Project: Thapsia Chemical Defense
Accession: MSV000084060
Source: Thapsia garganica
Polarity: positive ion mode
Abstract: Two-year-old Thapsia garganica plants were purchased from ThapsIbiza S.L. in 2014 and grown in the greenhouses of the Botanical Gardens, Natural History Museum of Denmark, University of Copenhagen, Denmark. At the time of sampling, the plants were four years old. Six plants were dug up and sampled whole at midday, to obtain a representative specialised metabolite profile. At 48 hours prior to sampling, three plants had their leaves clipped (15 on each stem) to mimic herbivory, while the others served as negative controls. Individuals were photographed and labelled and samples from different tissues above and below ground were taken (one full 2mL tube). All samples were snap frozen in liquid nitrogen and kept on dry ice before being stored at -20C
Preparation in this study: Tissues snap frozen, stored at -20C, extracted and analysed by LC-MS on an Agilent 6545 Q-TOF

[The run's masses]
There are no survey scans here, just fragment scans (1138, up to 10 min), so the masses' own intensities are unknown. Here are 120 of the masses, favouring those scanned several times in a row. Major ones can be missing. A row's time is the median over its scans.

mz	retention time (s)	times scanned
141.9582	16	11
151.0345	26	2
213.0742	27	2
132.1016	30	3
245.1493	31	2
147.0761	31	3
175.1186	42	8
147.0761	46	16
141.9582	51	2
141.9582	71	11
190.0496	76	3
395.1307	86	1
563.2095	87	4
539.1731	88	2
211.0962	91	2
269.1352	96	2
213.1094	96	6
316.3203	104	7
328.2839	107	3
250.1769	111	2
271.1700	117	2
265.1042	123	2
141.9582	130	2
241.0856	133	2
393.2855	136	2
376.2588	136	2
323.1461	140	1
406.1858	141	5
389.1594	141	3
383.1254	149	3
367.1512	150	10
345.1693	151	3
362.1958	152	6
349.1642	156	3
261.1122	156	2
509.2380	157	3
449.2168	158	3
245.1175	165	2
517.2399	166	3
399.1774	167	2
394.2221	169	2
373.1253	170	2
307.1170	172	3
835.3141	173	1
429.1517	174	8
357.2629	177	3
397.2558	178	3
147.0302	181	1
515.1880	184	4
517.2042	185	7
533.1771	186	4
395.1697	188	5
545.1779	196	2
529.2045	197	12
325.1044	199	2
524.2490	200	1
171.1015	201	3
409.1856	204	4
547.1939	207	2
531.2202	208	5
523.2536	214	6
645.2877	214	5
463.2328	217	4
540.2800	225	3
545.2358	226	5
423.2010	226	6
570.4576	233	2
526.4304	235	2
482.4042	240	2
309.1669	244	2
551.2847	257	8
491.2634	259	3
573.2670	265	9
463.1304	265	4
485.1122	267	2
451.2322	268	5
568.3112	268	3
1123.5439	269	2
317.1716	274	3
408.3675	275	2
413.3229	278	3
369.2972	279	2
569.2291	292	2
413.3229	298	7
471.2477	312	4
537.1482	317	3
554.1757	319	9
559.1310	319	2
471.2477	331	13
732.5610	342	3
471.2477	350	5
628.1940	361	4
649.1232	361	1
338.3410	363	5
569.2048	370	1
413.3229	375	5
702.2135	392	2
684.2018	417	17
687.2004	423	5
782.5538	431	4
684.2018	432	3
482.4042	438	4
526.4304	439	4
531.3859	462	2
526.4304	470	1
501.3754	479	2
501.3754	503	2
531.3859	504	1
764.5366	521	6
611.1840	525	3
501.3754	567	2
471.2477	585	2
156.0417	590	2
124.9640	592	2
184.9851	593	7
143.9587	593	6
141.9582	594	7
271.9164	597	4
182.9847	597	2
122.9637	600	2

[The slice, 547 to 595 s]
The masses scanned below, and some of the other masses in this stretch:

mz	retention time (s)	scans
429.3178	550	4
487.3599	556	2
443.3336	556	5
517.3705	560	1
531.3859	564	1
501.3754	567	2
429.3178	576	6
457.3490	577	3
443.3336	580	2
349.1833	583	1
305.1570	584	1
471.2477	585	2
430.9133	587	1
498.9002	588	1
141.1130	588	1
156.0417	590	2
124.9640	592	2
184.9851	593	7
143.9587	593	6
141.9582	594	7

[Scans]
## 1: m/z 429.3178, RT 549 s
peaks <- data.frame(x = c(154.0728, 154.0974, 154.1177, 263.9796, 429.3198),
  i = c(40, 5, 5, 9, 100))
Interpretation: Tentative composition C22H46NaO6+. This scan alone may not settle the call.

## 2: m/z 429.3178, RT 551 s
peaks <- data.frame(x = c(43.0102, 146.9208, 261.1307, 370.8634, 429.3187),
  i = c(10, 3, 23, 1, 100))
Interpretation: Tentative composition C22H46NaO6+. Confidence 0.86.
Peak formulas, by exact mass:
- 261.1307 C10H22NaO6+
- 429.3187 C22H46NaO6+ (precursor)

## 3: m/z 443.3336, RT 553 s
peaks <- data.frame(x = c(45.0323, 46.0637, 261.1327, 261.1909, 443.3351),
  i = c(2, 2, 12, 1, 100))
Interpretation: Tentative composition C23H48NaO6+. This scan alone may not settle the call.

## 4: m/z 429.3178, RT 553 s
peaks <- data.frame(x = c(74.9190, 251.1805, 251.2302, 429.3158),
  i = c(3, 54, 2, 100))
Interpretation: Tentative composition C22H46NaO6+. This scan alone may not settle the call.

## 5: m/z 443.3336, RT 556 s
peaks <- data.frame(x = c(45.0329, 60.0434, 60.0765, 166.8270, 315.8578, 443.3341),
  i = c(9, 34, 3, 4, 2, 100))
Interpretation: Tentative composition C23H48NaO6+. This scan alone may not settle the call.

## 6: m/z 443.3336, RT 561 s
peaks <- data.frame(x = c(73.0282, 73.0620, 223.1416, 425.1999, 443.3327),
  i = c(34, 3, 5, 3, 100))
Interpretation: Tentative composition C23H48NaO6+. This scan alone may not settle the call. Confidence 0.70.
Candidates for C23H48O6 [M+Na]+, with the chance of each:
- 2-[2-[2-[2-(2-tridecoxyethoxy)ethoxy]ethoxy]ethoxy]ethanol, CCCCCCCCCCCCCOCCOCCOCCOCCOCCO (11%)
- CC(C)CCCCCCCCCCOCCOCCOCCOCCOCCO (4%)
- something else (85%)
Peak formulas, by exact mass:
- 73.0282 C3H5O2+
- 443.3327 C23H48NaO6+ (precursor)

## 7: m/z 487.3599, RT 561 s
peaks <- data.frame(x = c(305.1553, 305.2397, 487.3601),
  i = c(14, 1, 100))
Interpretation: Likely formula C25H52O7 ([M+Na]+, ion C25H52NaO7+). Confidence 0.72. Likely class: Organooxygen compounds.
Candidates for C25H52O7 [M+Na]+, with the chance of each:
- CCCCCCCCCCCCCOCCOCCOCCOCCOCCOCCO (11%)
- CC(C)CCCCCCCCCCOCCOCCOCCOCCOCCOCCO (3%)
- something else (86%)
Peak formulas, by exact mass:
- 305.1553 C12H26NaO7+
- 487.3601 C25H52NaO7+ (precursor)

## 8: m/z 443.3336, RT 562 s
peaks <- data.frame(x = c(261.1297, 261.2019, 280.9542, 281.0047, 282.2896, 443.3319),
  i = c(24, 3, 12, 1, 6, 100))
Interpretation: Tentative composition C23H48NaO6+. Confidence 0.52.
Candidates for C23H48O6 [M+Na]+, with the chance of each:
- 2-[2-[2-[2-(2-tridecoxyethoxy)ethoxy]ethoxy]ethoxy]ethanol, CCCCCCCCCCCCCOCCOCCOCCOCCOCCO (28%)
- something else (72%)
Peak formulas, by exact mass:
- 261.1297 C10H22NaO6+
- 443.3319 C23H48NaO6+ (precursor)

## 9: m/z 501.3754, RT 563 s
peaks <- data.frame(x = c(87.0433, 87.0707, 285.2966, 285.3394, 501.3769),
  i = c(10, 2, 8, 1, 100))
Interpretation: Tentative composition C26H54NaO7+. This scan alone may not settle the call. Confidence 0.73.
Candidates for C26H54O7 [M+Na]+, with the chance of each:
- 3,6,9,12,15,18-Hexaoxadotriacontan-1-ol, CCCCCCCCCCCCCCOCCOCCOCCOCCOCCOCCO (34%)
- something else (66%)
Peak formulas, by exact mass:
- 87.0433 C4H7O2+
- 501.3769 C26H54NaO7+ (precursor)

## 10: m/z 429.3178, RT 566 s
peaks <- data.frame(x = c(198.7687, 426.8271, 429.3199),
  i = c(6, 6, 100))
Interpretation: Tentative composition C22H46NaO6+. This scan alone may not settle the call.

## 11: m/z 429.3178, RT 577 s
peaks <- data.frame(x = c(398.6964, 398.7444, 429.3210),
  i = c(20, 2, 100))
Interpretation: Tentative composition C22H46NaO6+. This scan alone may not settle the call.

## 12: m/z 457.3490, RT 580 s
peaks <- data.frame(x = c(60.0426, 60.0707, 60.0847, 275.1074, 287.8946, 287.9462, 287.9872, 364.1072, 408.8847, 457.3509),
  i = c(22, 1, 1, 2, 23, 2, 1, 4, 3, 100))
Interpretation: Tentative composition C24H50NaO6+. This scan alone may not settle the call.

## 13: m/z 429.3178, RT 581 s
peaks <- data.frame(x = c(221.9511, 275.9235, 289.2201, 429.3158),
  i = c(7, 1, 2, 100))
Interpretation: Tentative composition C22H46NaO6+. This scan alone may not settle the call.

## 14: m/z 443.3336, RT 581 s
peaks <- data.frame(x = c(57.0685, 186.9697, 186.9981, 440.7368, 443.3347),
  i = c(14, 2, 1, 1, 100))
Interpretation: Tentative composition C23H48NaO6+. This scan alone may not settle the call. Confidence 0.80.
Candidates for C23H48O6 [M+Na]+, with the chance of each:
- 2-[2-[2-[2-(2-tridecoxyethoxy)ethoxy]ethoxy]ethoxy]ethanol, CCCCCCCCCCCCCOCCOCCOCCOCCOCCO (21%)
- CC(C)CCCCCCCCCCOCCOCCOCCOCCOCCO (4%)
- something else (75%)
Peak formulas, by exact mass:
- 57.0685 C4H9+
- 443.3347 C23H48NaO6+ (precursor)

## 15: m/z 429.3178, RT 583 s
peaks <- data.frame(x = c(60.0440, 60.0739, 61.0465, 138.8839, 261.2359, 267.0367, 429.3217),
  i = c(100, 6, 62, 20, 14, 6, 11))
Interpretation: Tentative composition C22H46NaO6+. This scan alone may not settle the call. Some main peaks are unassigned, so the spectrum may be mixed.

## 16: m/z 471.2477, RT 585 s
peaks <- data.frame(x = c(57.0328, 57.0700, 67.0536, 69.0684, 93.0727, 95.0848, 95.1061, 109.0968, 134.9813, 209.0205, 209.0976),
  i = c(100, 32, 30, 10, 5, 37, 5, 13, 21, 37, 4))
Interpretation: Likely formula C22H41O7P ([M+Na]+, ion C22H41NaO7P+). Confidence 0.88. Likely class: Glycerophospholipids. This scan alone may not settle the call.
Candidates for C22H41O7P [M+Na]+, with the chance of each:
- CCCCCC=CCC=CCCCCCCCC(=O)OCC(O)COP(=O)(O)OC (37%)
- CCCCCC=CCC=CCCCCCCCC(=O)OC(CO)COP(=O)(O)OC (in silico) (4%)
- something else (59%)
Peak formulas, by exact mass:
- 57.0328 C3H5O+
- 57.0700 C4H9+
- 67.0536 C5H7+
- 95.0848 C7H11+
- 134.9813 CH5NaO4P+

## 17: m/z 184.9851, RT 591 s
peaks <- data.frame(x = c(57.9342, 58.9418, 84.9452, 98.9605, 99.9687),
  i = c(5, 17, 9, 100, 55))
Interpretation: Likely inorganic or metal-containing ion. Confidence 0.80.

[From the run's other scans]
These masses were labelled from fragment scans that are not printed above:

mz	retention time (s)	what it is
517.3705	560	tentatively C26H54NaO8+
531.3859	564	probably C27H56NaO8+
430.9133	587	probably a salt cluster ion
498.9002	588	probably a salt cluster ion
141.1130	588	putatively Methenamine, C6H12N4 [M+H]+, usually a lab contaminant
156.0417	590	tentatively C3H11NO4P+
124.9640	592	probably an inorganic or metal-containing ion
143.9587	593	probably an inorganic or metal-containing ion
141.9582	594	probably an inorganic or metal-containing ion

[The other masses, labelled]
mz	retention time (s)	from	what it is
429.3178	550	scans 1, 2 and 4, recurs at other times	tentatively C22H46NaO6+ (perhaps background, or a peak's tail)
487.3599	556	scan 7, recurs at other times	probably C25H52O7 [M+Na]+ (perhaps background, or a peak's tail)
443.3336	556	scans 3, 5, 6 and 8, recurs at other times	tentatively C23H48NaO6+ (perhaps background, or a peak's tail)
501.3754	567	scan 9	tentatively C26H54NaO7+
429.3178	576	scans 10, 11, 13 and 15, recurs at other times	tentatively C22H46NaO6+ (perhaps background, or a peak's tail)
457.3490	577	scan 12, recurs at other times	tentatively C24H50NaO6+ (perhaps background, or a peak's tail)
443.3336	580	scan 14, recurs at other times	tentatively C23H48NaO6+ (perhaps background, or a peak's tail)
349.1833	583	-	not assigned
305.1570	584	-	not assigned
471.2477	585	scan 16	probably C22H41O7P [M+Na]+
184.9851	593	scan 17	probably an inorganic or metal-containing ion